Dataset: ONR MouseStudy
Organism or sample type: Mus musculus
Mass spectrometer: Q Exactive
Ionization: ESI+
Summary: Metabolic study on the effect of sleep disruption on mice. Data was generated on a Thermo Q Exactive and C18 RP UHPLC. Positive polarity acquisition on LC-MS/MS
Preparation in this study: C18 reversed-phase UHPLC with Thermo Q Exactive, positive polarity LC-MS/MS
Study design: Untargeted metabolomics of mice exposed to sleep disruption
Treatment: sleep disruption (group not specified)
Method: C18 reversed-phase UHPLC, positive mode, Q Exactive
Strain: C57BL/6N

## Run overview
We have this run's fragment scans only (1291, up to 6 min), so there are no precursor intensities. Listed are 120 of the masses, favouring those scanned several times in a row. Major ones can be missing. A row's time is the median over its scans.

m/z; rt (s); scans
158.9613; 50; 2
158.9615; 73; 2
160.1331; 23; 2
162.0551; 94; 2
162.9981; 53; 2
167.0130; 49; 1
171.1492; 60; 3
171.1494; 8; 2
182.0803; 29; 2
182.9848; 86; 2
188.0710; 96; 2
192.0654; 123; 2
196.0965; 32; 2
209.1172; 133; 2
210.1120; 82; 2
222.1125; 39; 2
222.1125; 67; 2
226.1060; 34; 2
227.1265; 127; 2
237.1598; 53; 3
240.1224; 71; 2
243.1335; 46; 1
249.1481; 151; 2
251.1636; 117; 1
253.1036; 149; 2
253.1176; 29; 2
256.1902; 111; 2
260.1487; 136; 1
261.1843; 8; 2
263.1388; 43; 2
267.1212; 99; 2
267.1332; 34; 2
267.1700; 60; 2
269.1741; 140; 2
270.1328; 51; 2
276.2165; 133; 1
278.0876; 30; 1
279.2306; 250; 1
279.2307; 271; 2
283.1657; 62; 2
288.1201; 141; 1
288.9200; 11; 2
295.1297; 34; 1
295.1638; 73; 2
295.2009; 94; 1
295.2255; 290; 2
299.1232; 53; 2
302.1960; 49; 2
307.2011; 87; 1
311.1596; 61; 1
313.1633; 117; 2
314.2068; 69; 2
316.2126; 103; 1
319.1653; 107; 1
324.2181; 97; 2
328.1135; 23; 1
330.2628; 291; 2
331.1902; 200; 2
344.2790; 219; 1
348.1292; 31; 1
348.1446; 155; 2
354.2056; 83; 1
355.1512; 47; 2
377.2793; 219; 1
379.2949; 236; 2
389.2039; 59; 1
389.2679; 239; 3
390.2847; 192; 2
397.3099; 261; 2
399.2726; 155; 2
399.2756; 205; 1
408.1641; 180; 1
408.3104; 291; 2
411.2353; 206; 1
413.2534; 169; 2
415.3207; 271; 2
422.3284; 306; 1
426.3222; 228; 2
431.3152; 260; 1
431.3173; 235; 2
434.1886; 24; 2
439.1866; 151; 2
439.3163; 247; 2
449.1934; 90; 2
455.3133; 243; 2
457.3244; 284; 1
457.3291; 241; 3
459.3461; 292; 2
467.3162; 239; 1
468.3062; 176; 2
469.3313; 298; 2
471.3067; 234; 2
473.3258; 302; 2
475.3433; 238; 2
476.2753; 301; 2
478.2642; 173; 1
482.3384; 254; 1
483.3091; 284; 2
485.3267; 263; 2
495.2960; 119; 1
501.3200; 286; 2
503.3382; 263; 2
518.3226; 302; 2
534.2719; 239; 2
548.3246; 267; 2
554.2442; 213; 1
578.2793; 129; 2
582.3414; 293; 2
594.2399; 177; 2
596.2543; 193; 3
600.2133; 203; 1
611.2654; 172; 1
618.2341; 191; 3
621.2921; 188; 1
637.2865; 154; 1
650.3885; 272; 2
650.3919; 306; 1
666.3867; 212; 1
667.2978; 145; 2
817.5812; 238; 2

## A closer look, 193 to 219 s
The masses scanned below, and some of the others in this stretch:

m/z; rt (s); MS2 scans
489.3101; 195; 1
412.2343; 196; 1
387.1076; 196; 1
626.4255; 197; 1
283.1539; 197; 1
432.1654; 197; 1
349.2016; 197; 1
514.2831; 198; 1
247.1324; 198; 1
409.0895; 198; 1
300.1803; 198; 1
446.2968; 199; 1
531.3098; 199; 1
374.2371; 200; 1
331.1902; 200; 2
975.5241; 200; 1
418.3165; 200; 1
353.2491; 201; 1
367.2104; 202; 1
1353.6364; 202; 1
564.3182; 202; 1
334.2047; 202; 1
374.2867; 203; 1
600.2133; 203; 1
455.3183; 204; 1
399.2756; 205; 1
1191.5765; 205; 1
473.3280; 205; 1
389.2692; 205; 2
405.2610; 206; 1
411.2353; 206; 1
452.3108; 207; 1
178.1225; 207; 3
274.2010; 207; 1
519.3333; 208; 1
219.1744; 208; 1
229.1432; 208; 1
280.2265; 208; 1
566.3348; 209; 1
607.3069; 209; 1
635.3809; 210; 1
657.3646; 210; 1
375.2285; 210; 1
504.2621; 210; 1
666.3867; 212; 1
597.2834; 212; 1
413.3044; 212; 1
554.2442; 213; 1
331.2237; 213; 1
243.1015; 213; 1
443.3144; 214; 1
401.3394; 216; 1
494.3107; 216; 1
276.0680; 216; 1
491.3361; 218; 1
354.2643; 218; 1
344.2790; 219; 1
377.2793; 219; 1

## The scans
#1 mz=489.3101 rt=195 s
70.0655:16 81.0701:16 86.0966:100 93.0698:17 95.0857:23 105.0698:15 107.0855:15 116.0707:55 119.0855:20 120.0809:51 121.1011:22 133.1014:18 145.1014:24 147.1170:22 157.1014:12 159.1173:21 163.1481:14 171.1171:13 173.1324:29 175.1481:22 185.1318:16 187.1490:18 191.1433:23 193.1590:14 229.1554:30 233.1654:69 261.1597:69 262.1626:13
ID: Best ion formula, uncertain: C26H41N4O5+. This scan alone may not settle the call.
Peak formulas, by exact mass:
- m/z 70.0655 C4H8N+
- m/z 81.0701 C6H9+
- m/z 86.0966 C5H12N+
- m/z 93.0698 C7H9+
- m/z 95.0857 C7H11+
- m/z 105.0698 C8H9+
- m/z 107.0855 C8H11+
- m/z 116.0707 C5H10NO2+
- m/z 119.0855 C9H11+
- m/z 120.0809 C8H10N+
- m/z 145.1014 C11H13+
- m/z 147.1170 C11H15+
- m/z 157.1014 C12H13+
- m/z 159.1173 C12H15+
- m/z 163.1481 C12H19+
- m/z 171.1171 C13H15+
- m/z 173.1324 C13H17+
- m/z 175.1481 C13H19+
- m/z 185.1318 C14H17+
- m/z 187.1490 C14H19+
- m/z 191.1433 C13H19O+
- m/z 193.1590 C13H21O+
- m/z 229.1554 C11H21N2O3+
- m/z 233.1654 C14H21N2O+
- m/z 261.1597 C15H21N2O2+

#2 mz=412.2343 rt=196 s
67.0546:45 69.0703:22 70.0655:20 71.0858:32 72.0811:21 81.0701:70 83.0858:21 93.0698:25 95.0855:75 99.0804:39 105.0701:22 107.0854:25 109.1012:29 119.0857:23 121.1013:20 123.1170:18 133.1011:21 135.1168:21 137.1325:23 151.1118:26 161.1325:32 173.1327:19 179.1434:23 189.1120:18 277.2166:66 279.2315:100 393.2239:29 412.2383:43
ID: Composition C18H38NO7S+; not identified further.
Peak formulas, by exact mass:
- m/z 67.0546 C5H7+
- m/z 69.0703 C5H9+
- m/z 71.0858 C5H11+
- m/z 81.0701 C6H9+
- m/z 83.0858 C6H11+
- m/z 93.0698 C7H9+
- m/z 95.0855 C7H11+
- m/z 99.0804 C6H11O+
- m/z 105.0701 C8H9+
- m/z 107.0854 C8H11+
- m/z 109.1012 C8H13+
- m/z 119.0857 C9H11+
- m/z 123.1170 C9H15+
- m/z 135.1168 C10H15+
- m/z 137.1325 C10H17+
- m/z 151.1118 C10H15O+
- m/z 161.1325 C12H17+
- m/z 173.1327 C13H17+
- m/z 179.1434 C12H19O+
- m/z 189.1120 C9H17O4+
- m/z 412.2383 precursor

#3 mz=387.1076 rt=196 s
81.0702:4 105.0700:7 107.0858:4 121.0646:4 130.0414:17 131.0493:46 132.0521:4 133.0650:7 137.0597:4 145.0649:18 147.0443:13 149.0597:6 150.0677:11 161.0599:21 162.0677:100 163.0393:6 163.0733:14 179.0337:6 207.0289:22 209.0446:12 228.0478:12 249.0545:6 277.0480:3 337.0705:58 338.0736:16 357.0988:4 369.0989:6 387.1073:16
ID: [M+H]+ of Cleomiscosin A (C20H18O8); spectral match. c1cc(=O)oc2c3c(c(OC)cc12)OC(c1ccc(O)c(OC)c1)C(CO)O3.
Peak formulas, by exact mass:
- m/z 105.0700 C8H9+
- m/z 121.0646 C8H9O+
- m/z 130.0414 C9H6O+•
- m/z 131.0493 C9H7O+
- m/z 133.0650 C9H9O+
- m/z 137.0597 C8H9O2+
- m/z 145.0649 C10H9O+
- m/z 147.0443 C9H7O2+
- m/z 149.0597 C9H9O2+
- m/z 150.0677 C9H10O2+•
- m/z 161.0599 C10H9O2+
- m/z 162.0677 C10H10O2+•
- m/z 163.0393 C9H7O3+
- m/z 179.0337 C9H7O4+
- m/z 207.0289 C10H7O5+
- m/z 209.0446 C10H9O5+
- m/z 249.0545 C16H9O3+
- m/z 277.0480 C17H9O4+
- m/z 337.0705 C19H13O6+
- m/z 357.0988 C19H17O7+
- m/z 369.0989 C20H17O7+
- m/z 387.1073 precursor

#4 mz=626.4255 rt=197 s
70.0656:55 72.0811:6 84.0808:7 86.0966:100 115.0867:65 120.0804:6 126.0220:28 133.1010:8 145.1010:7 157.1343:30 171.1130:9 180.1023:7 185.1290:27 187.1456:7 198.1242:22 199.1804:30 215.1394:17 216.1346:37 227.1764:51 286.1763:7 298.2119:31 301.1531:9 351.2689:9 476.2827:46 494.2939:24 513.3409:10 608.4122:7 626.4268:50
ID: Ion C30H56N7O7+, likely [M+H]+ of C30H55N7O7; structure open.
Peak formulas, by exact mass:
- m/z 70.0656 C4H8N+
- m/z 72.0811 C4H10N+
- m/z 84.0808 C5H10N+
- m/z 86.0966 C5H12N+
- m/z 115.0867 C5H11N2O+
- m/z 120.0804 C8H10N+
- m/z 145.1010 C11H13+
- m/z 157.1343 C8H17N2O+
- m/z 171.1130 C8H15N2O2+
- m/z 180.1023 C10H14NO2+
- m/z 185.1290 C9H17N2O2+
- m/z 198.1242 C9H16N3O2+
- m/z 199.1804 C11H23N2O+
- m/z 215.1394 C10H19N2O3+
- m/z 216.1346 C9H18N3O3+
- m/z 227.1764 C12H23N2O2+
- m/z 298.2119 C15H28N3O3+
- m/z 476.2827 C19H38N7O7+
- m/z 494.2939 C24H40N5O6+
- m/z 608.4122 C30H54N7O6+
- m/z 626.4268 precursor

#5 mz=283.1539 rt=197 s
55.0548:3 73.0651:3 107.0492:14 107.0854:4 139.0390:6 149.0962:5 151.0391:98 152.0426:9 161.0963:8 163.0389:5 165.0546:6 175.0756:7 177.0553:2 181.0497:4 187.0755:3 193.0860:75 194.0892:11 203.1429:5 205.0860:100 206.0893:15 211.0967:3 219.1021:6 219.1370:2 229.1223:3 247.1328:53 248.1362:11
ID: Ion C15H23O5+, likely [M+H]+ of C15H22O5; structure open.
Peak formulas, by exact mass:
- m/z 107.0492 C7H7O+
- m/z 107.0854 C8H11+
- m/z 139.0390 C7H7O3+
- m/z 149.0962 C10H13O+
- m/z 151.0391 C8H7O3+
- m/z 161.0963 C11H13O+
- m/z 165.0546 C9H9O3+
- m/z 181.0497 C9H9O4+
- m/z 193.0860 C11H13O3+
- m/z 203.1429 C14H19O+
- m/z 205.0860 C12H13O3+
- m/z 219.1021 C13H15O3+
- m/z 247.1328 C15H19O3+

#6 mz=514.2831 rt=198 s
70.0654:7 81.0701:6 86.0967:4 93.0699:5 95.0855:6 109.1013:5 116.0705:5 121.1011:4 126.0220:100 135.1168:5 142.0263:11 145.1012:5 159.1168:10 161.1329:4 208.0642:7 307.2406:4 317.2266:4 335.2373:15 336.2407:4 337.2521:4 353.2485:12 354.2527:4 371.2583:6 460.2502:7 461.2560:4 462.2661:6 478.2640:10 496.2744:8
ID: Level 3: related to the [M+H-H2O]+ ion of taurohyocholic acid, CC(CCC(=O)NCCS(=O)(=O)O)C1CCC2C3C(O)C(O)C4CC(O)CCC4(C)C3CCC12C, with +O (+15.9949 Da). That gives C26H44NO7S+. The link is tentative.
Peak formulas, by exact mass:
- m/z 81.0701 C6H9+
- m/z 95.0855 C7H11+
- m/z 109.1013 C8H13+
- m/z 126.0220 C2H8NO3S+
- m/z 135.1168 C10H15+
- m/z 145.1012 C11H13+
- m/z 159.1168 C12H15+
- m/z 161.1329 C12H17+
- m/z 208.0642 C7H14NO4S+
- m/z 335.2373 C24H31O+
- m/z 337.2521 C24H33O+
- m/z 371.2583 C24H35O3+
- m/z 478.2640 C26H40NO5S+
- m/z 496.2744 C26H42NO6S+

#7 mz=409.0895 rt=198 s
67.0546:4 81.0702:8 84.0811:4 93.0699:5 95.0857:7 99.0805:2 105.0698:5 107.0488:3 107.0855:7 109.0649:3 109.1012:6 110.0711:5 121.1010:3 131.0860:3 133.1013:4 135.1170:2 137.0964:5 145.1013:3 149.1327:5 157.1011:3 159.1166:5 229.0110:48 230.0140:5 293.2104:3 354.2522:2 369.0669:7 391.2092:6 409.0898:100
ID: Elutes with scan 3, and together they fit one molecule, C20H18O8, as [M+H]+ there and [M+Na]+ here. Likely Cleomiscosin A, COc1cc(C2Oc3c(OC)cc4ccc(=O)oc4c3OC2CO)ccc1O or a close isomer (C20H18O8, [M+Na]+).
Chance of each structure for C20H18O8 [M+Na]+:
- 29% Cleomiscosin A, COc1cc(C2Oc3c(OC)cc4ccc(=O)oc4c3OC2CO)ccc1O
- 13% Cleomiscosin B, COc1cc(C2Oc3c(c(OC)cc4ccc(=O)oc34)OC2CO)ccc1O
- 58% none of these
Peak formulas, by exact mass:
- m/z 67.0546 C5H7+
- m/z 81.0702 C6H9+
- m/z 93.0699 C7H9+
- m/z 95.0857 C7H11+
- m/z 99.0805 C6H11O+
- m/z 105.0698 C8H9+
- m/z 107.0488 C7H7O+
- m/z 107.0855 C8H11+
- m/z 109.0649 C7H9O+
- m/z 109.1012 C8H13+
- m/z 131.0860 C10H11+
- m/z 137.0964 C9H13O+
- m/z 145.1013 C11H13+
- m/z 157.1011 C12H13+
- m/z 159.1166 C12H15+
- m/z 229.0110 C10H6NaO5+
- m/z 409.0898 precursor

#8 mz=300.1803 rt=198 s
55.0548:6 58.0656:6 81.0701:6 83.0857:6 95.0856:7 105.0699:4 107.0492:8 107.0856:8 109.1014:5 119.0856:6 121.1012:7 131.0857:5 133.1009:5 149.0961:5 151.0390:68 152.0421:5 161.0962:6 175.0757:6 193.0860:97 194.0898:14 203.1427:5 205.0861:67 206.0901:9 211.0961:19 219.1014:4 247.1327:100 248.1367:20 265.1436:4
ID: Comes out with scan 5, and together they fit one molecule, C15H22O5, as [M+H]+ there and [M+NH4]+ here. So this ion is probably C15H26NO5+.
Peak formulas, by exact mass:
- m/z 55.0548 C4H7+
- m/z 81.0701 C6H9+
- m/z 83.0857 C6H11+
- m/z 95.0856 C7H11+
- m/z 105.0699 C8H9+
- m/z 107.0492 C7H7O+
- m/z 107.0856 C8H11+
- m/z 109.1014 C8H13+
- m/z 119.0856 C9H11+
- m/z 131.0857 C10H11+
- m/z 149.0961 C10H13O+
- m/z 151.0390 C8H7O3+
- m/z 161.0962 C11H13O+
- m/z 203.1427 C14H19O+
- m/z 205.0861 C12H13O3+
- m/z 211.0961 C11H15O4+
- m/z 219.1014 C13H15O3+
- m/z 247.1327 C15H19O3+
- m/z 265.1436 C15H21O4+

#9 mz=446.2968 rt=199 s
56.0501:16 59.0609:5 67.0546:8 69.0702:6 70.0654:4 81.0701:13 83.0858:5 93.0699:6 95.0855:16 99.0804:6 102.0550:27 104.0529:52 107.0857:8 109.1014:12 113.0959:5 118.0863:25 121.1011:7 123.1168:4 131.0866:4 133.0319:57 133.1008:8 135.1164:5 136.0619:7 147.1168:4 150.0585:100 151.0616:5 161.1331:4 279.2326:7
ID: By mass alone: 118.0863 C5H12NO2+, 109.1014 C8H13+, 107.0857 C8H11+, 102.0550 C4H8NO2+, 95.0855 C7H11+, 93.0699 C7H9+, 83.0858 C6H11+, 81.0701 C6H9+, 69.0702 C5H9+, 67.0546 C5H7+, 59.0609 C2H7N2+, 56.0501 C3H6N+.

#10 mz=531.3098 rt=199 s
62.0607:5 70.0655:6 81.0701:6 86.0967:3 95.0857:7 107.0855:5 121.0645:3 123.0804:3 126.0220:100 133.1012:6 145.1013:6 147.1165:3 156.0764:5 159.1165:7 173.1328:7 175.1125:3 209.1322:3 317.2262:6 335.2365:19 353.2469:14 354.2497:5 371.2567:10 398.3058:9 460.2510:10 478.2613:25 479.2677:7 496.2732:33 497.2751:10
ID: Best ion formula, uncertain: C26H47N2O7S+.
Chance of each structure for C26H43NO7S [M+NH4]+:
- 14% CC(CCC(=O)NCCS(=O)(=O)O)C1CCC2C3C(=O)C(O)C4CC(O)CCC4(C)C3CCC12C (in silico)
- 86% none of these
Peak formulas, by exact mass:
- m/z 62.0607 C2H8NO+
- m/z 70.0655 C4H8N+
- m/z 81.0701 C6H9+
- m/z 95.0857 C7H11+
- m/z 107.0855 C8H11+
- m/z 126.0220 C2H8NO3S+
- m/z 145.1013 C11H13+
- m/z 159.1165 C12H15+
- m/z 173.1328 C13H17+
- m/z 371.2567 C24H35O3+
- m/z 460.2510 C26H38NO4S+
- m/z 478.2613 C26H40NO5S+
- m/z 496.2732 C26H42NO6S+

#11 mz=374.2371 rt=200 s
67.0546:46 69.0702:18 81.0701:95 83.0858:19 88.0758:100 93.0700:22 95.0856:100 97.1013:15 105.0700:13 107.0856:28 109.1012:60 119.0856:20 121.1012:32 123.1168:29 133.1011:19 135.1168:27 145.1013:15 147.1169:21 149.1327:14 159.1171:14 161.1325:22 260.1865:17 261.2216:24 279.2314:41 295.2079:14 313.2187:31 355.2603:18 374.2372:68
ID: Ranked ion formulas (unconfirmed): C19H36NO4S+ 0.41. By mass alone: 161.1325 C12H17+, 159.1171 C12H15+, 149.1327 C11H17+, 147.1169 C11H15+, 145.1013 C11H13+, 135.1168 C10H15+, 123.1168 C9H15+, 119.0856 C9H11+, 109.1012 C8H13+, 107.0856 C8H11+, 105.0700 C8H9+, 97.1013 C7H13+, 95.0856 C7H11+, 93.0700 C7H9+, 88.0758 C4H10NO+, 83.0858 C6H11+, 81.0701 C6H9+, 69.0702 C5H9+, 67.0546 C5H7+.

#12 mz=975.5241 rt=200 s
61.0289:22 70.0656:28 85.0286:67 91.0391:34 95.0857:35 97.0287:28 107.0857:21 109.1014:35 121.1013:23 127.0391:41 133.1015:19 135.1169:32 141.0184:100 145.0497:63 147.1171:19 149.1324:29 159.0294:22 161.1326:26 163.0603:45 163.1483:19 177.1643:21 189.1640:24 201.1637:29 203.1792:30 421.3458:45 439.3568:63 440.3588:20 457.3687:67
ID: By mass alone: 163.1483 C12H19+, 161.1326 C12H17+, 149.1324 C11H17+, 147.1171 C11H15+, 135.1169 C10H15+, 109.1014 C8H13+, 107.0857 C8H11+, 95.0857 C7H11+, 91.0391 C3H7O3+, 85.0286 C4H5O2+, 70.0656 C4H8N+, 61.0289 C2H5O2+.

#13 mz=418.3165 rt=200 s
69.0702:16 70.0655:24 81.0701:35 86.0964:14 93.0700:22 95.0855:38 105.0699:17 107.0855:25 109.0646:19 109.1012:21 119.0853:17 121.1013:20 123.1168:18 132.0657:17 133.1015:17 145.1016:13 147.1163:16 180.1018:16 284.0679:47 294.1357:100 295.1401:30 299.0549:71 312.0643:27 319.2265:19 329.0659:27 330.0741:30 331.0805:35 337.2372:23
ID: By mass alone: 147.1163 C11H15+, 145.1016 C11H13+, 132.0657 C5H10NO3+, 123.1168 C9H15+, 119.0853 C9H11+, 109.1012 C8H13+, 107.0855 C8H11+, 105.0699 C8H9+, 95.0855 C7H11+, 93.0700 C7H9+, 86.0964 C5H12N+, 81.0701 C6H9+, 70.0655 C4H8N+, 69.0702 C5H9+.

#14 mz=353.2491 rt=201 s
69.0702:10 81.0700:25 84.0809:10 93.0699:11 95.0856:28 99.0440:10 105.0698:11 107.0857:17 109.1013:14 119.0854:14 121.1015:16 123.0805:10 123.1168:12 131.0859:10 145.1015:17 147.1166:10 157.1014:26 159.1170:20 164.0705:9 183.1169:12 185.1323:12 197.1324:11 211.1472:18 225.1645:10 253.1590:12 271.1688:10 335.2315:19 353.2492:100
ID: By mass alone: 159.1170 C12H15+, 157.1014 C12H13+, 147.1166 C11H15+, 145.1015 C11H13+, 131.0859 C10H11+, 123.1168 C9H15+, 119.0854 C9H11+, 109.1013 C8H13+, 107.0857 C8H11+, 105.0698 C8H9+, 95.0856 C7H11+, 93.0699 C7H9+, 84.0809 C5H10N+, 81.0700 C6H9+, 69.0702 C5H9+.

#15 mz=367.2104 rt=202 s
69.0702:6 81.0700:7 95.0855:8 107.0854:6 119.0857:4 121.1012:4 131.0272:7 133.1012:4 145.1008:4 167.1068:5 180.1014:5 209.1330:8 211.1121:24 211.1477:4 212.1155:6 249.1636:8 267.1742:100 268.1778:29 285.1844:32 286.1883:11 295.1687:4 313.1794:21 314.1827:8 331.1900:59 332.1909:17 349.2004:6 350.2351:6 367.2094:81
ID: Ion C20H31O6+, likely [M+H]+ of C20H30O6; structure open. This scan alone may not settle the call.
Peak formulas, by exact mass:
- m/z 69.0702 C5H9+
- m/z 81.0700 C6H9+
- m/z 95.0855 C7H11+
- m/z 107.0854 C8H11+
- m/z 167.1068 C10H15O2+
- m/z 249.1636 C19H21+
- m/z 267.1742 C19H23O+
- m/z 285.1844 C19H25O2+
- m/z 295.1687 C20H23O2+
- m/z 313.1794 C20H25O3+
- m/z 331.1900 C20H27O4+
- m/z 349.2004 C20H29O5+
- m/z 367.2094 precursor

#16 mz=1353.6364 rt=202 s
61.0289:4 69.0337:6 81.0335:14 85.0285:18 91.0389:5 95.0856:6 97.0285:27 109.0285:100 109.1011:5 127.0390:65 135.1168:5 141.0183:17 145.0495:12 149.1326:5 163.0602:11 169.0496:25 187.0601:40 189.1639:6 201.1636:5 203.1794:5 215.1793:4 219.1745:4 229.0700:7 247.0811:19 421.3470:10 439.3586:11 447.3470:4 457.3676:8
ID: Best ion formula, uncertain: C63H101O31+.
Peak formulas, by exact mass:
- m/z 69.0337 C4H5O+
- m/z 81.0335 C5H5O+
- m/z 85.0285 C4H5O2+
- m/z 91.0389 C3H7O3+
- m/z 95.0856 C7H11+
- m/z 97.0285 C5H5O2+
- m/z 109.0285 C6H5O2+
- m/z 109.1011 C8H13+
- m/z 127.0390 C6H7O3+
- m/z 135.1168 C10H15+
- m/z 141.0183 C6H5O4+
- m/z 145.0495 C6H9O4+
- m/z 149.1326 C11H17+
- m/z 163.0602 C6H11O5+
- m/z 169.0496 C8H9O4+
- m/z 187.0601 C8H11O5+
- m/z 189.1639 C14H21+
- m/z 201.1636 C15H21+
- m/z 203.1794 C15H23+
- m/z 229.0700 C10H13O6+
- m/z 247.0811 C10H15O7+
- m/z 421.3470 C30H45O+
- m/z 439.3586 C30H47O2+
- m/z 447.3470 C28H47O4+
- m/z 457.3676 C30H49O3+

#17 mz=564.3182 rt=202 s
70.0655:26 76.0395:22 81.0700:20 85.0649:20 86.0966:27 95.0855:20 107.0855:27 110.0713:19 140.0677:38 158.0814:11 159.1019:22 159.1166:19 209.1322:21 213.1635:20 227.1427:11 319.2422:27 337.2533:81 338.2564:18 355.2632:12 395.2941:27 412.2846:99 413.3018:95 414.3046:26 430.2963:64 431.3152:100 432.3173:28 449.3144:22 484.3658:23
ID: Best ion formula, uncertain: C30H46NO9+.
Peak formulas, by exact mass:
- m/z 70.0655 C4H8N+
- m/z 76.0395 C2H6NO2+
- m/z 81.0700 C6H9+
- m/z 85.0649 C5H9O+
- m/z 86.0966 C5H12N+
- m/z 95.0855 C7H11+
- m/z 107.0855 C8H11+
- m/z 158.0814 C7H12NO3+
- m/z 159.1019 C8H15O3+
- m/z 159.1166 C12H15+
- m/z 209.1322 C16H17+
- m/z 213.1635 C16H21+
- m/z 227.1427 C16H19O+
- m/z 319.2422 C24H31+
- m/z 337.2533 C24H33O+
- m/z 355.2632 C24H35O2+
- m/z 395.2941 C27H39O2+
- m/z 412.2846 C26H38NO3+
- m/z 430.2963 C26H40NO4+
- m/z 431.3152 C27H43O4+
- m/z 449.3144 C26H43NO5+•

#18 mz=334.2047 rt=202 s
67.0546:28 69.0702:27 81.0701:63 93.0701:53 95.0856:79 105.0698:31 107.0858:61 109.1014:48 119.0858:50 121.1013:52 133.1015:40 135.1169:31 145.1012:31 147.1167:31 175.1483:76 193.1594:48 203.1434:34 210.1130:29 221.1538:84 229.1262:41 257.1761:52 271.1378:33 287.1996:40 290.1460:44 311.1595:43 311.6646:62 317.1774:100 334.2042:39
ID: Ion C16H32NO4S+, likely [M+NH4]+ of C16H28O4S; structure open.
Peak formulas, by exact mass:
- m/z 67.0546 C5H7+
- m/z 69.0702 C5H9+
- m/z 81.0701 C6H9+
- m/z 93.0701 C7H9+
- m/z 95.0856 C7H11+
- m/z 105.0698 C8H9+
- m/z 107.0858 C8H11+
- m/z 109.1014 C8H13+
- m/z 119.0858 C9H11+
- m/z 135.1169 C10H15+
- m/z 145.1012 C11H13+
- m/z 147.1167 C11H15+
- m/z 175.1483 C13H19+
- m/z 193.1594 C13H21O+
- m/z 203.1434 C14H19O+
- m/z 221.1538 C14H21O2+
- m/z 229.1262 C12H21O2S+
- m/z 257.1761 C14H25O4+
- m/z 271.1378 C14H23O3S+
- m/z 317.1774 C16H29O4S+
- m/z 334.2042 precursor

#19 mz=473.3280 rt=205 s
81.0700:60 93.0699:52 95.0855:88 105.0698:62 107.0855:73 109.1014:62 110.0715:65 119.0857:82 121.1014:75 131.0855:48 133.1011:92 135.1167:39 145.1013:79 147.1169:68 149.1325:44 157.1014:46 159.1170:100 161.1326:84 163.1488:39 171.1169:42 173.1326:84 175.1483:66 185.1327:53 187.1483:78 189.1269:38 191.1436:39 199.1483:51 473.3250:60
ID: Ion C29H45O5+, likely [M+H]+ of C29H44O5; structure open.
Peak formulas, by exact mass:
- m/z 81.0700 C6H9+
- m/z 93.0699 C7H9+
- m/z 95.0855 C7H11+
- m/z 105.0698 C8H9+
- m/z 107.0855 C8H11+
- m/z 109.1014 C8H13+
- m/z 119.0857 C9H11+
- m/z 131.0855 C10H11+
- m/z 135.1167 C10H15+
- m/z 145.1013 C11H13+
- m/z 147.1169 C11H15+
- m/z 149.1325 C11H17+
- m/z 157.1014 C12H13+
- m/z 159.1170 C12H15+
- m/z 161.1326 C12H17+
- m/z 163.1488 C12H19+
- m/z 171.1169 C13H15+
- m/z 173.1326 C13H17+
- m/z 175.1483 C13H19+
- m/z 185.1327 C14H17+
- m/z 187.1483 C14H19+
- m/z 189.1269 C13H17O+
- m/z 191.1436 C13H19O+
- m/z 199.1483 C15H19+
- m/z 473.3250 precursor

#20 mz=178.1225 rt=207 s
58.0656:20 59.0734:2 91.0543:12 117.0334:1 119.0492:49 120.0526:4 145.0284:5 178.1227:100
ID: Composition C11H16NO+; not identified further.
Chance of each structure for C11H16NO [M]+:
- 34% (3-formylphenyl)methyl-trimethylazanium, C[N+](C)(C)Cc1cccc(C=O)c1
- 27% (2-formylphenyl)methyl-trimethylazanium, C[N+](C)(C)Cc1ccccc1C=O
- 16% trimethyl(phenacyl)azanium, C[N+](C)(C)CC(=O)c1ccccc1
- 4% (4-formylphenyl)methyl-trimethylazanium, C[N+](C)(C)Cc1ccc(C=O)cc1
- 19% none of these
Peak formulas, by exact mass:
- m/z 58.0656 C3H8N+
- m/z 91.0543 C7H7+
- m/z 119.0492 C8H7O+
- m/z 178.1227 precursor

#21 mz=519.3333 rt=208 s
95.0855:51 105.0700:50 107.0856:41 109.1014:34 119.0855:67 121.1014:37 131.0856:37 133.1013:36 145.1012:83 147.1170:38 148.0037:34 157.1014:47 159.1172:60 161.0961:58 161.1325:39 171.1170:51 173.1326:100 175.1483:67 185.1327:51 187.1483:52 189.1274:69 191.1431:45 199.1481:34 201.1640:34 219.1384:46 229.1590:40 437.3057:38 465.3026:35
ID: Ion C30H47O7+, likely [M+H]+ of C30H46O7; structure open.
Peak formulas, by exact mass:
- m/z 95.0855 C7H11+
- m/z 105.0700 C8H9+
- m/z 107.0856 C8H11+
- m/z 109.1014 C8H13+
- m/z 119.0855 C9H11+
- m/z 131.0856 C10H11+
- m/z 145.1012 C11H13+
- m/z 147.1170 C11H15+
- m/z 157.1014 C12H13+
- m/z 159.1172 C12H15+
- m/z 161.0961 C11H13O+
- m/z 161.1325 C12H17+
- m/z 171.1170 C13H15+
- m/z 173.1326 C13H17+
- m/z 175.1483 C13H19+
- m/z 185.1327 C14H17+
- m/z 187.1483 C14H19+
- m/z 189.1274 C13H17O+
- m/z 191.1431 C13H19O+
- m/z 199.1481 C15H19+
- m/z 201.1640 C15H21+
- m/z 219.1384 C14H19O2+
- m/z 229.1590 C16H21O+
- m/z 437.3057 C29H41O3+
- m/z 465.3026 C30H41O4+

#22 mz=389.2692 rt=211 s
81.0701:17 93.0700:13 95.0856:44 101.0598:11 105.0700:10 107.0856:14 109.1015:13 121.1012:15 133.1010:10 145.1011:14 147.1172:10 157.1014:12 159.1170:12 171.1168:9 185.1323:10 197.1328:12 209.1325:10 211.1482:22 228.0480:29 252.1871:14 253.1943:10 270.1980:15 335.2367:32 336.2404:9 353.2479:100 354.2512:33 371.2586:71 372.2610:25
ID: Composition C24H37O4+; not identified further.
Peak formulas, by exact mass:
- m/z 81.0701 C6H9+
- m/z 93.0700 C7H9+
- m/z 95.0856 C7H11+
- m/z 101.0598 C5H9O2+
- m/z 105.0700 C8H9+
- m/z 107.0856 C8H11+
- m/z 109.1015 C8H13+
- m/z 145.1011 C11H13+
- m/z 147.1172 C11H15+
- m/z 157.1014 C12H13+
- m/z 159.1170 C12H15+
- m/z 171.1168 C13H15+
- m/z 185.1323 C14H17+
- m/z 197.1328 C15H17+
- m/z 209.1325 C16H17+
- m/z 211.1482 C16H19+
- m/z 252.1871 C19H24+•
- m/z 253.1943 C19H25+
- m/z 270.1980 C19H26O+•
- m/z 335.2367 C24H31O+
- m/z 353.2479 C24H33O2+
- m/z 371.2586 C24H35O3+

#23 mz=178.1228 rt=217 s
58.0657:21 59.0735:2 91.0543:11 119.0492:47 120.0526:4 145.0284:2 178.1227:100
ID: Composition C11H16NO+; not identified further.
Chance of each structure for C11H16NO [M]+:
- 34% (3-formylphenyl)methyl-trimethylazanium, C[N+](C)(C)Cc1cccc(C=O)c1
- 27% (2-formylphenyl)methyl-trimethylazanium, C[N+](C)(C)Cc1ccccc1C=O
- 16% trimethyl(phenacyl)azanium, C[N+](C)(C)CC(=O)c1ccccc1
- 4% (4-formylphenyl)methyl-trimethylazanium, C[N+](C)(C)Cc1ccc(C=O)cc1
- 19% none of these
Peak formulas, by exact mass:
- m/z 58.0657 C3H8N+
- m/z 91.0543 C7H7+
- m/z 119.0492 C8H7O+
- m/z 178.1227 precursor

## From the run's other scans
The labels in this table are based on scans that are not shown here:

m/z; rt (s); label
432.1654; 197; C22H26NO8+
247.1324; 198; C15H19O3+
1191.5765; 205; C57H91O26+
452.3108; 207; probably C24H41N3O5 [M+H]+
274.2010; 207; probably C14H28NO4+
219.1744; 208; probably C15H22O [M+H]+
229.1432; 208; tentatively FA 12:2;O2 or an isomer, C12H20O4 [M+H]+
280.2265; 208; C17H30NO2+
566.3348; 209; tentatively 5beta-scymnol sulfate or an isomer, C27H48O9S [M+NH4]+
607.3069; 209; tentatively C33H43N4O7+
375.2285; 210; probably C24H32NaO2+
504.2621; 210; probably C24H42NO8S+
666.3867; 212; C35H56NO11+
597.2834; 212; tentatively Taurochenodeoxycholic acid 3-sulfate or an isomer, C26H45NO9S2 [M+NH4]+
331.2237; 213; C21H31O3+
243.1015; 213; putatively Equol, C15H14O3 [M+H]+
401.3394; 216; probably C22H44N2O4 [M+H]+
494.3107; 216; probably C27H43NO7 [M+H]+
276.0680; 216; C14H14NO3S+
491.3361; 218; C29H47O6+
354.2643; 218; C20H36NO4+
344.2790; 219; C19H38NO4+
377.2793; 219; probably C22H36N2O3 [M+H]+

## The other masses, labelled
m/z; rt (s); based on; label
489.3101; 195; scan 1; tentatively C26H41N4O5+
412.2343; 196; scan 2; C18H38NO7S+
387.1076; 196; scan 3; putatively Cleomiscosin A, C20H18O8 [M+H]+
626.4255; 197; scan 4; probably C30H55N7O7 [M+H]+
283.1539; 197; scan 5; probably C15H22O5 [M+H]+
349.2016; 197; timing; probably [M+H-H2O]+ of the molecule that gives 367.2104 (C20H30O6)
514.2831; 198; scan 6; C26H44NO7S+
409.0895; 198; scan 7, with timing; probably [M+Na]+ of the molecule that gives 387.1076 (putatively Cleomiscosin A)
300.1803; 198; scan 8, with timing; probably [M+NH4]+ of the molecule that gives 283.1539 (C15H22O5)
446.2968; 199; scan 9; unknown
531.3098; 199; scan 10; tentatively C26H47N2O7S+
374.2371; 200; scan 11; unknown
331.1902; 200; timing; probably [M+H-2H2O]+ of the molecule that gives 367.2104 (C20H30O6)
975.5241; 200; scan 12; unknown
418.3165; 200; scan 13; unknown
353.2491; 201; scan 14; unknown
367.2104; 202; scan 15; probably C20H30O6 [M+H]+
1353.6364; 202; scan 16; tentatively C63H101O31+
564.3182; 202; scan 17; tentatively C30H46NO9+
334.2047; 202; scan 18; probably C16H28O4S [M+NH4]+
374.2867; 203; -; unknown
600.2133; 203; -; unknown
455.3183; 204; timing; probably [M+H-H2O]+ of the molecule that gives 473.3280 (C29H44O5)
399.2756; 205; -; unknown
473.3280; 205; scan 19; probably C29H44O5 [M+H]+
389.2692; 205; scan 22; C24H37O4+
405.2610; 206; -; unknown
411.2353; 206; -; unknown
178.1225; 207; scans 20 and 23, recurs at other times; C11H16NO+ (perhaps background, or a peak's tail)
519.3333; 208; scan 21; probably C30H46O7 [M+H]+
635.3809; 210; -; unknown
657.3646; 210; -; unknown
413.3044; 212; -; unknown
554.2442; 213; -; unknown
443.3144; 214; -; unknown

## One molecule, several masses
- At 196 s, 2 masses probably come from one molecule, putatively Cleomiscosin A (C20H18O8): 387.1076 [M+H]+ and 409.0895 [M+Na]+.
- At 197 s, 2 masses probably come from one molecule, C15H22O5: 283.1539 [M+H]+ and 300.1803 [M+NH4]+.
- At 202 s, 3 masses probably come from one molecule, C20H30O6: 367.2104 [M+H]+, 349.2016 [M+H-H2O]+ and 331.1902 [M+H-2H2O]+.
- At 205 s, 2 masses probably come from one molecule, C29H44O5: 473.3280 [M+H]+ and 455.3183 [M+H-H2O]+.